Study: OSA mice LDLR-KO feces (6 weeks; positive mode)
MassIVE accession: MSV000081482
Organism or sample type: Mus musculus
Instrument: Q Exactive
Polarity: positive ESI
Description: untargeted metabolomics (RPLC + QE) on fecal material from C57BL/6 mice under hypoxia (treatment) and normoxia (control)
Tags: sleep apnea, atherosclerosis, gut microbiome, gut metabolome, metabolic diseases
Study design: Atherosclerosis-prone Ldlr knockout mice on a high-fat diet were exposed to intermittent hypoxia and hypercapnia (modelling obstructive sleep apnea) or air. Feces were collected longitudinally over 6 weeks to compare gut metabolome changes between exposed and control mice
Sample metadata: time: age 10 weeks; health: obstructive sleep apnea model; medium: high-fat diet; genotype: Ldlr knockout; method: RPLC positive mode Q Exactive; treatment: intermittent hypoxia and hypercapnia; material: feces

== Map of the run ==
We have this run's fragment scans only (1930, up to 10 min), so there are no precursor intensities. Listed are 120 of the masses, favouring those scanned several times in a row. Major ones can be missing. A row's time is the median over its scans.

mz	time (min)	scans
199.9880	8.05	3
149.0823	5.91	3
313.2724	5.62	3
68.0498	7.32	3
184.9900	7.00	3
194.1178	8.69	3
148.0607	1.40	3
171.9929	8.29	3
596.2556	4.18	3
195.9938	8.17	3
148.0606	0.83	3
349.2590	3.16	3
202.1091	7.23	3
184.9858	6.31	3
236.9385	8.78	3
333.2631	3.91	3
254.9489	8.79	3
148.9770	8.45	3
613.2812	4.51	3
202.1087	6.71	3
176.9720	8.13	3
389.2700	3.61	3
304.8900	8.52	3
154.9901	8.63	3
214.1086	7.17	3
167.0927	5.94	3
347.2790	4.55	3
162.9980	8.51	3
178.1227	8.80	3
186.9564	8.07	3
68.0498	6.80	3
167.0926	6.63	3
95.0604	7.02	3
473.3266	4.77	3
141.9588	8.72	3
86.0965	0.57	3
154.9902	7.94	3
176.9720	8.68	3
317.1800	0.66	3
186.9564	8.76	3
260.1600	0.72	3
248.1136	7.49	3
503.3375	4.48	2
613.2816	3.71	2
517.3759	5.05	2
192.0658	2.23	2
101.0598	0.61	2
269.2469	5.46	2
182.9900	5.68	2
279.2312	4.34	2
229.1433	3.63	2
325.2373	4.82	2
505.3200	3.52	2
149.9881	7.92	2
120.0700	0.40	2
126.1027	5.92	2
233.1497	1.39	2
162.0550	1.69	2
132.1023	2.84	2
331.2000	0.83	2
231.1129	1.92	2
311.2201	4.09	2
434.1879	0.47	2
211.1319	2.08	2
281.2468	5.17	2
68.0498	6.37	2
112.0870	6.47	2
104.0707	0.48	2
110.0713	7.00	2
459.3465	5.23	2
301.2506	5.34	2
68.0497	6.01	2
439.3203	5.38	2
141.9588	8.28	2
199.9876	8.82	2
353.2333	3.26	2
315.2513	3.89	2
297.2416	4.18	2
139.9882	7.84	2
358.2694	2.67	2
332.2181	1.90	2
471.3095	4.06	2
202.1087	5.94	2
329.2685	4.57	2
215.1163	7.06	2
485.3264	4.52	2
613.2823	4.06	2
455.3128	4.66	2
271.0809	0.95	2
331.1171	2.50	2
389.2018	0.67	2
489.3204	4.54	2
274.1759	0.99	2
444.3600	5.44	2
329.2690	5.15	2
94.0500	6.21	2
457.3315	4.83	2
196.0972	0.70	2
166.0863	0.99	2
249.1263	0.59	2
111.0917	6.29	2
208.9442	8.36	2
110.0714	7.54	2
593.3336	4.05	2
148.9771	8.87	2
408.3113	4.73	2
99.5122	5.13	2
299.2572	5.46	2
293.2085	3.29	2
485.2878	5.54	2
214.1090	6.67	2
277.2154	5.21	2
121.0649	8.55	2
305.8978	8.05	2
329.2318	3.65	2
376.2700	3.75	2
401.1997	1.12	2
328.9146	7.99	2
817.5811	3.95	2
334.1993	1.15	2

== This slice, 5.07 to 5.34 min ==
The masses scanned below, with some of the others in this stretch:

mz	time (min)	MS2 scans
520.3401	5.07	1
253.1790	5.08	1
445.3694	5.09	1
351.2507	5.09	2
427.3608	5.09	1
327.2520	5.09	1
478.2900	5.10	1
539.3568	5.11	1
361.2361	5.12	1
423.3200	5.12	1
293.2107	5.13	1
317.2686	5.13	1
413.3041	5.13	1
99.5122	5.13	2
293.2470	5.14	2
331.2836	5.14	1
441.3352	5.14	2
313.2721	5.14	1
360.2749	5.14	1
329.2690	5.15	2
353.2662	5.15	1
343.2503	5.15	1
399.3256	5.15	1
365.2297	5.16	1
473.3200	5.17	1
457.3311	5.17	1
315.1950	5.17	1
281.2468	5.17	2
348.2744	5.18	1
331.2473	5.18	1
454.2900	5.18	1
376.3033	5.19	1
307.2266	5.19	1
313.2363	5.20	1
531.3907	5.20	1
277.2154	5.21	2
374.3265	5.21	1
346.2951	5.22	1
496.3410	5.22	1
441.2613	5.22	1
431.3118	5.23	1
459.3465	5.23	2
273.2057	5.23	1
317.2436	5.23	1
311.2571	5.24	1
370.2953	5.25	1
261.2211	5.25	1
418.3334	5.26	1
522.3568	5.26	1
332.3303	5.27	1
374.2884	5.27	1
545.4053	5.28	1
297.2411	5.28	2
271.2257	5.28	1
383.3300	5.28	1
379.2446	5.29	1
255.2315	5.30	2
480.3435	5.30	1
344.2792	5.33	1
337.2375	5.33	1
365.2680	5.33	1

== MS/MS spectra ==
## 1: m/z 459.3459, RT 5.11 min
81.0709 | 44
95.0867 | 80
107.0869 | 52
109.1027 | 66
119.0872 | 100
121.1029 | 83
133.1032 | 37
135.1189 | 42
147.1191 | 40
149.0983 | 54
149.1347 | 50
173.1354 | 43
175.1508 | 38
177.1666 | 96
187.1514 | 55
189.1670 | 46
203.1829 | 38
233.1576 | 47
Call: Low-mass fragments fit 107.0869 C8H11+, 95.0867 C7H11+, 81.0709 C6H9+.

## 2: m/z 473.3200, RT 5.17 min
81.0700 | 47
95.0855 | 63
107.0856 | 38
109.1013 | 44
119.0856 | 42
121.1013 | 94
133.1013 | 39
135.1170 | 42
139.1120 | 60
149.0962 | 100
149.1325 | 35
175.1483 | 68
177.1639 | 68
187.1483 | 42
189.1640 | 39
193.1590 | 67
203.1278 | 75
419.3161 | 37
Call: Low-mass fragments fit 149.1325 C11H17+, 135.1170 C10H15+, 133.1013 C10H13+, 119.0856 C9H11+, 109.1013 C8H13+, 107.0856 C8H11+, 95.0855 C7H11+, 81.0700 C6H9+.

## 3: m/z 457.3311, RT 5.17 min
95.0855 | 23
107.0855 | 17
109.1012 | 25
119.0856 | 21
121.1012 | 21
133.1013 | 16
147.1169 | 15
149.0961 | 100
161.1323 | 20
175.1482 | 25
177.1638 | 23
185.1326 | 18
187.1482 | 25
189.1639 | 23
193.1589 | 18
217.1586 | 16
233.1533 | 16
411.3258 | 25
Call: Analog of Betulonic acid (C=C(C)C1CCC2(C(=O)O)CCC3(C)C(CCC4C5(C)CCC(=O)C(C)(C)C5CCC43C)C12); mass difference +1.9793, +O -CH2. 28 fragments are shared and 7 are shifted. Ion C29H45O4+, neutral C29H44O4. The formula is firmer than the structure.
Peak assignments: 411.3258 = C28H43O2+; 233.1533 = C15H21O2+; 217.1586 = C15H21O+; 193.1589 = C13H21O+; 189.1639 = C14H21+; 187.1482 = C14H19+; 185.1326 = C14H17+; 177.1638 = C13H21+; 175.1482 = C13H19+; 161.1323 = C12H17+; 149.0961 = C10H13O+; 147.1169 = C11H15+; 133.1013 = C10H13+; 119.0856 = C9H11+; 109.1012 = C8H13+; 107.0855 = C8H11+; 95.0855 = C7H11+

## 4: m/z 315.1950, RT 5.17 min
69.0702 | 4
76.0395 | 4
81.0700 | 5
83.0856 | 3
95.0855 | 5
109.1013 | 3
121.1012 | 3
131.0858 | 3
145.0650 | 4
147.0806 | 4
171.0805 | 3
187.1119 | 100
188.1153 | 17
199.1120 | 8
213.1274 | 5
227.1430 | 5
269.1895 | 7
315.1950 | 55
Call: [M+H]+ of C20H26O3. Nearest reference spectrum 1,4a-dimethyl-9-oxo-7-propan-2-yl-3,4,10,10a-tetrahydro-2H-phenanthrene-1-carboxylic acid, CC(C)c1ccc2c(c1)C(=O)CC1C(C)(C(=O)O)CCCC21C; the fit is partial, so an isomer is as likely. Compound class: Prenol lipids.
Peak assignments: 315.1950 = C20H27O3+ precursor; 269.1895 = C19H25O+; 227.1430 = C16H19O+; 213.1274 = C15H17O+; 199.1120 = C14H15O+; 187.1119 = C13H15O+; 171.0805 = C12H11O+; 147.0806 = C10H11O+; 145.0650 = C10H9O+; 131.0858 = C10H11+

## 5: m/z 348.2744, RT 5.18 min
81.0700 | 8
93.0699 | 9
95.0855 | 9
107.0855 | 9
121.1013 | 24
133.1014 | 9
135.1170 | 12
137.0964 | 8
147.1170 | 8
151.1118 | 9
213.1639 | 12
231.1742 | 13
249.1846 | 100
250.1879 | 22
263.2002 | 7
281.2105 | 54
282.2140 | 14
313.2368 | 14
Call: C18H38NO5+; most likely C18H34O5 as [M+NH4]+. No structure assigned. (p = 0.96). Class: Fatty Acyls.
Chance of each structure for C18H34O5 [M+NH4]+: COC(=O)CCCCCCCC(O)CCCCCCC(=O)OC (in silico): 0.11; COC(=O)CCCCCCCCC(O)CCCCCC(=O)OC (in silico): 0.03; something else: 0.86
Peak assignments: 313.2368 = C18H33O4+; 281.2105 = C17H29O3+; 263.2002 = C17H27O2+; 249.1846 = C16H25O2+; 231.1742 = C16H23O+; 151.1118 = C10H15O+; 147.1170 = C11H15+; 137.0964 = C9H13O+; 135.1170 = C10H15+; 133.1014 = C10H13+; 107.0855 = C8H11+; 95.0855 = C7H11+; 93.0699 = C7H9+; 81.0700 = C6H9+

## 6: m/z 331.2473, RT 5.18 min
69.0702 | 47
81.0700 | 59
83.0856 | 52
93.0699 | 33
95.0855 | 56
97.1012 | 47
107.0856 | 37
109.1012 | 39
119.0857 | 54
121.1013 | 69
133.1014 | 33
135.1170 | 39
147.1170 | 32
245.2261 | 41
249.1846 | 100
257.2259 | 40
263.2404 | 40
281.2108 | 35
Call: Comes out with scan 5, and together they fit one molecule, C18H34O5, as [M+NH4]+ there and [M+H]+ here. That would make the ion C18H35O5+.
Chance of each structure for C18H34O5 [M+H]+: COC(=O)CCCCCCCC(O)CCCCCCC(=O)OC (in silico): 0.12; something else: 0.88
Peak assignments: 281.2108 = C17H29O3+; 249.1846 = C16H25O2+; 147.1170 = C11H15+; 135.1170 = C10H15+; 133.1014 = C10H13+; 119.0857 = C9H11+; 109.1012 = C8H13+; 107.0856 = C8H11+; 97.1012 = C7H13+; 95.0855 = C7H11+; 93.0699 = C7H9+; 83.0856 = C6H11+; 81.0700 = C6H9+; 69.0702 = C5H9+

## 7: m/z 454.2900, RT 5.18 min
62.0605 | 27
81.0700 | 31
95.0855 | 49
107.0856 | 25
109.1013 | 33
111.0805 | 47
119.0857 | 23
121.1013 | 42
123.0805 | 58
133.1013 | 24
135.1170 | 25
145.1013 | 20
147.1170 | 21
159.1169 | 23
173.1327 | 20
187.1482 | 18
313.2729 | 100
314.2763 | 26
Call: Level 3: LPE 16:0 | C21H44NO7P | [M+H]+.
Peak assignments: 313.2729 = C19H37O3+; 187.1482 = C14H19+; 173.1327 = C13H17+; 159.1169 = C12H15+; 147.1170 = C11H15+; 145.1013 = C11H13+; 135.1170 = C10H15+; 133.1013 = C10H13+; 123.0805 = C8H11O+; 119.0857 = C9H11+; 111.0805 = C7H11O+; 109.1013 = C8H13+; 107.0856 = C8H11+; 95.0855 = C7H11+; 81.0700 = C6H9+; 62.0605 = C2H8NO+

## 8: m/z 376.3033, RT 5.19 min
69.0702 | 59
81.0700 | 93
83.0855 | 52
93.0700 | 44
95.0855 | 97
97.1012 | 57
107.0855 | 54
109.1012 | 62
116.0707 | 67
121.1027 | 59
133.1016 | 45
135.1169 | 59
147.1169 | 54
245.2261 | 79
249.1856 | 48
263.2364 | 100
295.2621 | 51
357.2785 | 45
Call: Tentative composition C20H42NO5+. This scan alone may not settle the call. (p = 0.81).
Peak assignments: 295.2621 = C19H35O2+; 263.2364 = C18H31O+; 245.2261 = C18H29+; 147.1169 = C11H15+; 135.1169 = C10H15+; 133.1016 = C10H13+; 109.1012 = C8H13+; 107.0855 = C8H11+; 97.1012 = C7H13+; 95.0855 = C7H11+; 93.0700 = C7H9+; 83.0855 = C6H11+; 81.0700 = C6H9+; 69.0702 = C5H9+

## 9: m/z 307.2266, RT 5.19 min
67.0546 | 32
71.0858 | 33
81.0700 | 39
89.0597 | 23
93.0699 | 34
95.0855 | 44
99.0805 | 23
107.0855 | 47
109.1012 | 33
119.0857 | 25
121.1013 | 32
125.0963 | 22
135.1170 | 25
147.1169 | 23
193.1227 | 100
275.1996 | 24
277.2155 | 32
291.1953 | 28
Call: Level 3: related to FA 18:3;O, with +C (+12.0000 Da). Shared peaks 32, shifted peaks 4. That gives C19H30O3 ([M+H]+). The link is tentative.
Peak assignments: 277.2155 = C18H29O2+; 147.1169 = C11H15+; 135.1170 = C10H15+; 125.0963 = C8H13O+; 119.0857 = C9H11+; 109.1012 = C8H13+; 107.0855 = C8H11+; 99.0805 = C6H11O+; 95.0855 = C7H11+; 93.0699 = C7H9+; 81.0700 = C6H9+; 71.0858 = C5H11+; 67.0546 = C5H7+

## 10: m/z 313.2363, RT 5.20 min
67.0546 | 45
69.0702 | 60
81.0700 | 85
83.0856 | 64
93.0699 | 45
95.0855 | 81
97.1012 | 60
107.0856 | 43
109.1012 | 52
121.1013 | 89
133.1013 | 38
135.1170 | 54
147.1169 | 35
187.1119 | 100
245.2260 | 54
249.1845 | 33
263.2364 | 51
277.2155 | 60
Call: Elutes with scan 5, and the two masses fit one molecule, C18H34O5, as [M+NH4]+ there and [M+H-H2O]+ here. So this ion is probably C18H33O4+.
Peak assignments: 277.2155 = C18H29O2+; 249.1845 = C16H25O2+; 147.1169 = C11H15+; 135.1170 = C10H15+; 133.1013 = C10H13+; 109.1012 = C8H13+; 107.0856 = C8H11+; 97.1012 = C7H13+; 95.0855 = C7H11+; 93.0699 = C7H9+; 83.0856 = C6H11+; 81.0700 = C6H9+; 69.0702 = C5H9+; 67.0546 = C5H7+

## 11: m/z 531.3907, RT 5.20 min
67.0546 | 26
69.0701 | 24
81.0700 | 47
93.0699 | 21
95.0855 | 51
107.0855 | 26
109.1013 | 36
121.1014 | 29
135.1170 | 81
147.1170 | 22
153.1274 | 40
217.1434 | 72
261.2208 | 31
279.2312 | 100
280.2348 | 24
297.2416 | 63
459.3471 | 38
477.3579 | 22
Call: C29H55O8+; most likely C29H54O8 as [M+H]+. No structure assigned. (p = 0.71).
Peak assignments: 477.3579 = C29H49O5+; 459.3471 = C29H47O4+; 297.2416 = C18H33O3+; 279.2312 = C18H31O2+; 261.2208 = C18H29O+; 217.1434 = C11H21O4+; 153.1274 = C10H17O+; 147.1170 = C11H15+; 135.1170 = C10H15+; 109.1013 = C8H13+; 107.0855 = C8H11+; 95.0855 = C7H11+; 93.0699 = C7H9+; 81.0700 = C6H9+; 69.0701 = C5H9+; 67.0546 = C5H7+

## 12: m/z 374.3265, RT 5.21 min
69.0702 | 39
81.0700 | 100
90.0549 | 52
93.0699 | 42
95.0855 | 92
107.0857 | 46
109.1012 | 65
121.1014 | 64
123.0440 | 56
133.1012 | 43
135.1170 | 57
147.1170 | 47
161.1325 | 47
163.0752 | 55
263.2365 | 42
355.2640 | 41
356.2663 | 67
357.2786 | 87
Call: Tentative composition C21H44NO4+. This scan alone may not settle the call. (p = 0.86).
Peak assignments: 263.2365 = C18H31O+; 161.1325 = C12H17+; 147.1170 = C11H15+; 135.1170 = C10H15+; 133.1012 = C10H13+; 123.0440 = C7H7O2+; 109.1012 = C8H13+; 107.0857 = C8H11+; 95.0855 = C7H11+; 93.0699 = C7H9+; 81.0700 = C6H9+; 69.0702 = C5H9+

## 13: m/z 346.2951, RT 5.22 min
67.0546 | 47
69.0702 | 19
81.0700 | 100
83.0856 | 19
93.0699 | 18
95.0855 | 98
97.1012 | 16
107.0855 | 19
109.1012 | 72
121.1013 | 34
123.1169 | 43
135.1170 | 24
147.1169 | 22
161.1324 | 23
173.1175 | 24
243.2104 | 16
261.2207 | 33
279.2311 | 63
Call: C19H40NO4+; most likely C19H36O4 as [M+NH4]+. No structure assigned. (p = 0.94).
Peak assignments: 279.2311 = C18H31O2+; 261.2207 = C18H29O+; 243.2104 = C18H27+; 173.1175 = C9H17O3+; 161.1324 = C12H17+; 147.1169 = C11H15+; 135.1170 = C10H15+; 123.1169 = C9H15+; 109.1012 = C8H13+; 107.0855 = C8H11+; 97.1012 = C7H13+; 95.0855 = C7H11+; 93.0699 = C7H9+; 83.0856 = C6H11+; 81.0700 = C6H9+; 69.0702 = C5H9+; 67.0546 = C5H7+

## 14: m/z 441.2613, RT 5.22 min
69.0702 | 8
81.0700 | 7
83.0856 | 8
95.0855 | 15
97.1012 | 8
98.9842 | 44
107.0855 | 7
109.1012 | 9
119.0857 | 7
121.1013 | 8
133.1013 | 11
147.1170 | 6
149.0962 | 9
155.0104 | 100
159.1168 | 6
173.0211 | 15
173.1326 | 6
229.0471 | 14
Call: Tentatively the lipid LPG O-14:1 (C20H41O8P, [M+H]+). (p = 0.60).
Peak assignments: 229.0471 = C6H14O7P+; 173.1326 = C13H17+; 173.0211 = C3H10O6P+; 159.1168 = C12H15+; 155.0104 = C3H8O5P+; 149.0962 = C10H13O+; 147.1170 = C11H15+; 133.1013 = C10H13+; 119.0857 = C9H11+; 109.1012 = C8H13+; 107.0855 = C8H11+; 98.9842 = H4O4P+; 97.1012 = C7H13+; 95.0855 = C7H11+; 83.0856 = C6H11+; 81.0700 = C6H9+; 69.0702 = C5H9+

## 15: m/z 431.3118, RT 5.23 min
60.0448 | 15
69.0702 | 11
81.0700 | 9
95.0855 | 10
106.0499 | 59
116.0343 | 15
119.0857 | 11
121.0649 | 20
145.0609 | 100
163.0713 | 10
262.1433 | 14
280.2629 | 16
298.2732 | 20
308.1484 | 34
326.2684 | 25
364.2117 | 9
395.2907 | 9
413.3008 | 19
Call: C22H43N2O6+; most likely C22H42N2O6 as [M+H]+. No structure assigned. (p = 1.00). Class: Carboxylic acids and derivatives.
Chance of each structure for C22H42N2O6 [M+H]+: N-3-hydroxy-13-methyl-hexadecanoyl glycyl-serine, CC(C)CCCCCCCCCCCC(O)CC(=O)NCC(=O)NC(CO)C(=O)O: 0.23; CCCCCCCCCCCCCCC(O)CC(=O)NCC(=O)NC(CO)C(=O)O (in silico): 0.06; CCCC(C)CCCCCCCCCC(O)CC(=O)NCC(=O)NC(CO)C(=O)O: 0.03; something else: 0.68
Peak assignments: 413.3008 = C22H41N2O5+; 395.2907 = C22H39N2O4+; 326.2684 = C19H36NO3+; 298.2732 = C18H36NO2+; 280.2629 = C18H34NO+; 163.0713 = C5H11N2O4+; 145.0609 = C5H9N2O3+; 121.0649 = C8H9O+; 119.0857 = C9H11+; 116.0343 = C4H6NO3+; 106.0499 = C3H8NO3+; 95.0855 = C7H11+; 81.0700 = C6H9+; 69.0702 = C5H9+; 60.0448 = C2H6NO+

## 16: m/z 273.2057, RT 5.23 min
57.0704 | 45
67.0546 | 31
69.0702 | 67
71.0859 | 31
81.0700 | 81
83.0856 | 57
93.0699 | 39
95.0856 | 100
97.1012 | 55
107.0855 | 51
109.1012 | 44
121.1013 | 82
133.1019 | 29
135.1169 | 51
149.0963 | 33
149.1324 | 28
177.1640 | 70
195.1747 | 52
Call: Low-mass fragments fit 109.1012 C8H13+, 97.1012 C7H13+, 95.0856 C7H11+, 83.0856 C6H11+, 81.0700 C6H9+, 71.0859 C5H11+, 69.0702 C5H9+, 67.0546 C5H7+, 57.0704 C4H9+.

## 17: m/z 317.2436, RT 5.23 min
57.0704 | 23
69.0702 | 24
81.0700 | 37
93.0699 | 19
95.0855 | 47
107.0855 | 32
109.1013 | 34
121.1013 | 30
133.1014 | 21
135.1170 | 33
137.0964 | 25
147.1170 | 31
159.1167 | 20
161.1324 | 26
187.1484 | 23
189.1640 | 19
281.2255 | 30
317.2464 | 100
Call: Ion C19H34NaO2+; neutral C19H34O2, RDBE 3; structure open.
Peak assignments: 317.2464 = C19H34NaO2+ precursor; 189.1640 = C14H21+; 161.1324 = C12H17+; 159.1167 = C12H15+; 147.1170 = C11H15+; 137.0964 = C9H13O+; 135.1170 = C10H15+; 133.1014 = C10H13+; 109.1013 = C8H13+; 107.0855 = C8H11+; 95.0855 = C7H11+; 93.0699 = C7H9+; 81.0700 = C6H9+; 69.0702 = C5H9+; 57.0704 = C4H9+

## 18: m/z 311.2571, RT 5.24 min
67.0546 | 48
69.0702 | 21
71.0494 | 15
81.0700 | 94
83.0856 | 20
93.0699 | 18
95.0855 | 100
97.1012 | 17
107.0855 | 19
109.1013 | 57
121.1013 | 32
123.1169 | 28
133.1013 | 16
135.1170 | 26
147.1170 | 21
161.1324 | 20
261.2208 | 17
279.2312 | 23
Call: Appears at about the same time as scan 13, and together they fit one molecule, C19H36O4, as [M+NH4]+ there and [M+H-H2O]+ here. So this ion is probably C19H35O3+.
Peak assignments: 279.2312 = C18H31O2+; 261.2208 = C18H29O+; 161.1324 = C12H17+; 147.1170 = C11H15+; 135.1170 = C10H15+; 133.1013 = C10H13+; 123.1169 = C9H15+; 109.1013 = C8H13+; 107.0855 = C8H11+; 97.1012 = C7H13+; 95.0855 = C7H11+; 93.0699 = C7H9+; 83.0856 = C6H11+; 81.0700 = C6H9+; 71.0494 = C4H7O+; 69.0702 = C5H9+; 67.0546 = C5H7+

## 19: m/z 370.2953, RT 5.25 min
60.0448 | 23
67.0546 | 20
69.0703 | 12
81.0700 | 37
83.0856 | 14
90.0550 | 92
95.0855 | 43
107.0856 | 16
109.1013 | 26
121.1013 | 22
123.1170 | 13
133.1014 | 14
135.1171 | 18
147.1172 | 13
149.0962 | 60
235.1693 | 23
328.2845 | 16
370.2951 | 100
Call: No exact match. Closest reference: Ala-C16:0, CCCCCCCCCCCCCCCC(=O)NC(C)C(=O)O ([M+H]+ 328.2846), shifted by +42.0106 (+C2H2O). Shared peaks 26, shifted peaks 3. Formula C21H39NO4, [M+H]+. The formula is firmer than the structure.
Peak assignments: 370.2951 = C21H40NO4+ precursor; 149.0962 = C10H13O+; 147.1172 = C11H15+; 135.1171 = C10H15+; 133.1014 = C10H13+; 123.1170 = C9H15+; 109.1013 = C8H13+; 107.0856 = C8H11+; 95.0855 = C7H11+; 90.0550 = C3H8NO2+; 83.0856 = C6H11+; 81.0700 = C6H9+; 69.0703 = C5H9+; 67.0546 = C5H7+

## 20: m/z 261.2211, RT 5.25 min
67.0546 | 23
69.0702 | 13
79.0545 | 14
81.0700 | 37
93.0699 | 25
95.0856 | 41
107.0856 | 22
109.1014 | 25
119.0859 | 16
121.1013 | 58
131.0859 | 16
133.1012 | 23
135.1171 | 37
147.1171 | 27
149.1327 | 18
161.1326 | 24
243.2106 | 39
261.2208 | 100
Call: The ion is C18H29O+. (p = 1.00).
Peak assignments: 261.2208 = C18H29O+ precursor; 243.2106 = C18H27+; 161.1326 = C12H17+; 149.1327 = C11H17+; 147.1171 = C11H15+; 135.1171 = C10H15+; 133.1012 = C10H13+; 131.0859 = C10H11+; 119.0859 = C9H11+; 109.1014 = C8H13+; 107.0856 = C8H11+; 95.0856 = C7H11+; 93.0699 = C7H9+; 81.0700 = C6H9+; 79.0545 = C6H7+; 69.0702 = C5H9+; 67.0546 = C5H7+

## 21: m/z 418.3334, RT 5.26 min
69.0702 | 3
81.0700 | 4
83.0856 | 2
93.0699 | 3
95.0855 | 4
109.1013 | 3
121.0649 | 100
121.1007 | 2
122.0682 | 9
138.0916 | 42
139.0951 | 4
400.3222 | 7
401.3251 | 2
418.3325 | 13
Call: C26H44NO3+; most likely C26H43NO3 as [M+H]+. No structure assigned. (p = 0.94). Class: Phenols.
Peak assignments: 418.3325 = C26H44NO3+ precursor; 400.3222 = C26H42NO2+; 138.0916 = C8H12NO+; 121.0649 = C8H9O+; 95.0855 = C7H11+

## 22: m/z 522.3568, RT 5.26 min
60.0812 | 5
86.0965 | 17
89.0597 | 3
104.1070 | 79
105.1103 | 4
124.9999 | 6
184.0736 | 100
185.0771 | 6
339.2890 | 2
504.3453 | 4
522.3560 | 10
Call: lysophosphatidylcholine; LPC 18:1; C26H52NO7P; [M+H]+. Double-bond position and branching are not determined.
Peak assignments: 522.3560 = C26H53NO7P+ precursor; 184.0736 = C5H15NO4P+; 124.9999 = C2H6O4P+; 104.1070 = C5H14NO+; 86.0965 = C5H12N+; 60.0812 = C3H10N+

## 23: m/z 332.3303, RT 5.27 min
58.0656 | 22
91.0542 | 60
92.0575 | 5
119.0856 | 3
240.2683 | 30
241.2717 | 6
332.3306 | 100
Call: [M]+ of C23H42N: Benzyl-dimethyl-tetradecylammonium, CCCCCCCCCCCCCC[N+](C)(C)Cc1ccccc1, or an isomer much like it. (p = 0.97). Class: Benzene and substituted derivatives.
Peak assignments: 332.3306 = C23H42N+ precursor; 240.2683 = C16H34N+; 119.0856 = C9H11+; 91.0542 = C7H7+; 58.0656 = C3H8N+

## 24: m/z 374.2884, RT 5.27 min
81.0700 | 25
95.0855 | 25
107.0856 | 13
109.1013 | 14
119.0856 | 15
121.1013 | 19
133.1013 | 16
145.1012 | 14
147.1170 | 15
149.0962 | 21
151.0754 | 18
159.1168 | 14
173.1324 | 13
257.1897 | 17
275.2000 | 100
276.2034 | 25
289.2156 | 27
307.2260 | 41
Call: C20H40NO5+; most likely C20H36O5 as [M+NH4]+. No structure assigned. (p = 0.97). Class: Fatty Acyls.
Peak assignments: 307.2260 = C19H31O3+; 289.2156 = C19H29O2+; 275.2000 = C18H27O2+; 257.1897 = C18H25O+; 173.1324 = C13H17+; 159.1168 = C12H15+; 151.0754 = C9H11O2+; 149.0962 = C10H13O+; 147.1170 = C11H15+; 145.1012 = C11H13+; 133.1013 = C10H13+; 119.0856 = C9H11+; 109.1013 = C8H13+; 107.0856 = C8H11+; 95.0855 = C7H11+; 81.0700 = C6H9+

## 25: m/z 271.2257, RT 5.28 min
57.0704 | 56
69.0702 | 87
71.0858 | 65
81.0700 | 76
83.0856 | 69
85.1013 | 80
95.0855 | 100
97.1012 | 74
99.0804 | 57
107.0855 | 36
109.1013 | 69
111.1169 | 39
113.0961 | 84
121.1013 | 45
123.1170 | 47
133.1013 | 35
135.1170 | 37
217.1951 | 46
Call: Losses from the precursor: 3 H2O to 217.1951. Low-mass fragments fit 123.1170 C9H15+, 111.1169 C8H15+, 109.1013 C8H13+, 97.1012 C7H13+, 95.0855 C7H11+, 85.1013 C6H13+, 83.0856 C6H11+, 81.0700 C6H9+, 71.0858 C5H11+, 69.0702 C5H9+, 57.0704 C4H9+.

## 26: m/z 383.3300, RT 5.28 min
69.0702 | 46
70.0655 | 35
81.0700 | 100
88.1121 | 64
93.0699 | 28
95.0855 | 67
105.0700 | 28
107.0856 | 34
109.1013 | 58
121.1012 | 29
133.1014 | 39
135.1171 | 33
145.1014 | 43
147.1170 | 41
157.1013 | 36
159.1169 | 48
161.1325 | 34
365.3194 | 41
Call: Losses from the precursor: H2O to 365.3194. Low-mass fragments fit 161.1325 C12H17+, 159.1169 C12H15+, 157.1013 C12H13+, 147.1170 C11H15+, 145.1014 C11H13+, 135.1171 C10H15+, 133.1014 C10H13+, 109.1013 C8H13+, 107.0856 C8H11+, 105.0700 C8H9+, 95.0855 C7H11+, 93.0699 C7H9+, 88.1121 C5H14N+, 81.0700 C6H9+, 70.0655 C4H8N+, 69.0702 C5H9+. Often a marker: 70.0655 (proline immonium); isomers are possible.

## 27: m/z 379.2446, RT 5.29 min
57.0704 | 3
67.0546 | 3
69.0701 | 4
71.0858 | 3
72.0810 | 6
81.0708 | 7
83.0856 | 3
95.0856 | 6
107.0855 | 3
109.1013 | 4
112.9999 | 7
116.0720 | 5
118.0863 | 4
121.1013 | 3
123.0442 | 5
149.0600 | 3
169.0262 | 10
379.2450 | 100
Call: Elutes with scan 24, and together they fit one molecule, C20H36O5, as [M+NH4]+ there and [M+Na]+ here. Without that clue: Low-mass fragments fit 118.0863 C5H12NO2+, 109.1013 C8H13+, 107.0855 C8H11+, 95.0856 C7H11+, 83.0856 C6H11+, 81.0708 C6H9+, 72.0810 C4H10N+, 71.0858 C5H11+, 69.0701 C5H9+, 67.0546 C5H7+, 57.0704 C4H9+.

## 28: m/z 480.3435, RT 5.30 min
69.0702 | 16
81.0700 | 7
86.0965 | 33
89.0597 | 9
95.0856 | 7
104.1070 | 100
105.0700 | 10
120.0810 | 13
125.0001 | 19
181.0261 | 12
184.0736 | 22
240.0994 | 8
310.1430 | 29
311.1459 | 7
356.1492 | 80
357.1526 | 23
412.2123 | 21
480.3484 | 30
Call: C24H51NO6P+; most likely C24H50NO6P as [M+H]+. No structure assigned. (p = 0.97). Class: Glycerophospholipids.
Peak assignments: 480.3484 = C24H51NO6P+ precursor; 310.1430 = C12H25NO6P+; 240.0994 = C8H19NO5P+; 184.0736 = C5H15NO4P+; 181.0261 = C5H10O5P+; 125.0001 = C2H6O4P+; 120.0810 = C8H10N+; 105.0700 = C8H9+; 104.1070 = C5H14NO+; 95.0856 = C7H11+; 86.0965 = C5H12N+; 81.0700 = C6H9+; 69.0702 = C5H9+

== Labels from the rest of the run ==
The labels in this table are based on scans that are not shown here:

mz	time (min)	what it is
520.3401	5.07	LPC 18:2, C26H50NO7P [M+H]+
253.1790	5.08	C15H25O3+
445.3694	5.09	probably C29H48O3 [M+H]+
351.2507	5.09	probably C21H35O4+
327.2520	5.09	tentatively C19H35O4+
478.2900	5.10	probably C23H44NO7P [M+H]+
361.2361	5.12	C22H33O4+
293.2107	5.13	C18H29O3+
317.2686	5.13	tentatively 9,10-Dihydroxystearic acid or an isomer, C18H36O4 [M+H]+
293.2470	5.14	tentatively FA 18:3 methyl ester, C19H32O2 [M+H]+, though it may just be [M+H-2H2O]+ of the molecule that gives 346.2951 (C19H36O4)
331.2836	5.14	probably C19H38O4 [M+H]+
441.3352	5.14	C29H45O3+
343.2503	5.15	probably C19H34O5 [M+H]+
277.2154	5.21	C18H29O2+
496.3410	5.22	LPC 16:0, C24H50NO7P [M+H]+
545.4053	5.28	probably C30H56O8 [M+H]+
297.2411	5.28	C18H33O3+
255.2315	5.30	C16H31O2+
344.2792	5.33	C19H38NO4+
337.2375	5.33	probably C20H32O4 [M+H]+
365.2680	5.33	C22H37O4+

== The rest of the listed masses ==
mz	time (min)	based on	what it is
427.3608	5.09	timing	probably [M+H-H2O]+ of the molecule that gives 445.3694 (C29H48O3)
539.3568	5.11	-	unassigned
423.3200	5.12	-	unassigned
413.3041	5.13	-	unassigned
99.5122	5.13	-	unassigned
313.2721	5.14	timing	probably [M+H-H2O]+ of the molecule that gives 331.2836 (C19H38O4)
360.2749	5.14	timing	probably [M+NH4]+ of the molecule that gives 343.2503 (C19H34O5)
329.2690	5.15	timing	probably [M+H]+ of the molecule that gives 346.2951 (C19H36O4)
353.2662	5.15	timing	probably [M+Na]+ of the molecule that gives 331.2836 (C19H38O4)
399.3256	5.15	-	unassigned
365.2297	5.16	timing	probably [M+Na]+ of the molecule that gives 343.2503 (C19H34O5)
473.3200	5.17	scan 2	unassigned
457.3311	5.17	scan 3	C29H45O4+
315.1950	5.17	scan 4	tentatively 1,4a-dimethyl-9-oxo-7-propan-2-yl-3,4,10,10a-tetrahydro-2H-phenanthrene-1-carboxylic acid or an isomer, C20H26O3 [M+H]+
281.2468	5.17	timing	probably [M+H-2H2O]+ of the molecule that gives 317.2686 (tentatively 9,10-Dihydroxystearic acid or an isomer)
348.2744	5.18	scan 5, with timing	probably [M+NH4]+ of the molecule that gives 331.2473 (C18H34O5)
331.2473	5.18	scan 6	probably C18H34O5 [M+H]+
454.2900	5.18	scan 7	LPE 16:0, C21H44NO7P [M+H]+
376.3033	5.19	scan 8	tentatively C20H42NO5+
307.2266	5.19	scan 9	probably C19H30O3 [M+H]+
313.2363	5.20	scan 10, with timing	probably [M+H-H2O]+ of the molecule that gives 331.2473 (C18H34O5)
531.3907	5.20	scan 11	probably C29H54O8 [M+H]+
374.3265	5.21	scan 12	tentatively C21H44NO4+
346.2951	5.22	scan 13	probably C19H36O4 [M+NH4]+
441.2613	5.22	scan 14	tentatively LPG O-14:1, C20H41O8P [M+H]+
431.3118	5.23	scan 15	probably C22H42N2O6 [M+H]+
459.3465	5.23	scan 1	unassigned
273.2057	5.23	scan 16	unassigned
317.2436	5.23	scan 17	C19H34NaO2+
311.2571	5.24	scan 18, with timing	probably [M+H-H2O]+ of the molecule that gives 346.2951 (C19H36O4)
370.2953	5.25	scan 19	probably C21H39NO4 [M+H]+
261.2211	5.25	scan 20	C18H29O+
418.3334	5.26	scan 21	probably C26H43NO3 [M+H]+
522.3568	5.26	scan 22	LPC 18:1, C26H52NO7P [M+H]+
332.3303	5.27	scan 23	Benzyl-dimethyl-tetradecylammonium or an isomer, C23H42N [M]+, usually a lab contaminant
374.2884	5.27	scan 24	probably C20H36O5 [M+NH4]+
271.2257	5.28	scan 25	unassigned
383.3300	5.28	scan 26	unassigned
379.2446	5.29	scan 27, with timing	probably [M+Na]+ of the molecule that gives 374.2884 (C20H36O5)
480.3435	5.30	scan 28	probably C24H50NO6P [M+H]+

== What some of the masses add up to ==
- At 5.09 min, 2 masses probably come from one molecule, C29H48O3: 445.3694 [M+H]+ and 427.3608 [M+H-H2O]+.
- At 5.13 min, 2 masses probably come from one molecule, tentatively 9,10-Dihydroxystearic acid or an isomer (C18H36O4): 317.2686 [M+H]+ and 281.2468 [M+H-2H2O]+.
- At 5.14 min, 3 masses probably come from one molecule, C19H38O4: 331.2836 [M+H]+, 353.2662 [M+Na]+ and 313.2721 [M+H-H2O]+.
- At 5.15 min, 3 masses probably come from one molecule, C19H34O5: 343.2503 [M+H]+, 365.2297 [M+Na]+ and 360.2749 [M+NH4]+.
- At 5.18 min, 3 masses probably come from one molecule, C18H34O5: 331.2473 [M+H]+, 348.2744 [M+NH4]+ and 313.2363 [M+H-H2O]+.
- At 5.22 min, 3 masses probably come from one molecule, C19H36O4: 346.2951 [M+NH4]+, 329.2690 [M+H]+ and 311.2571 [M+H-H2O]+.
- At 5.27 min, 2 masses probably come from one molecule, C20H36O5: 374.2884 [M+NH4]+ and 379.2446 [M+Na]+.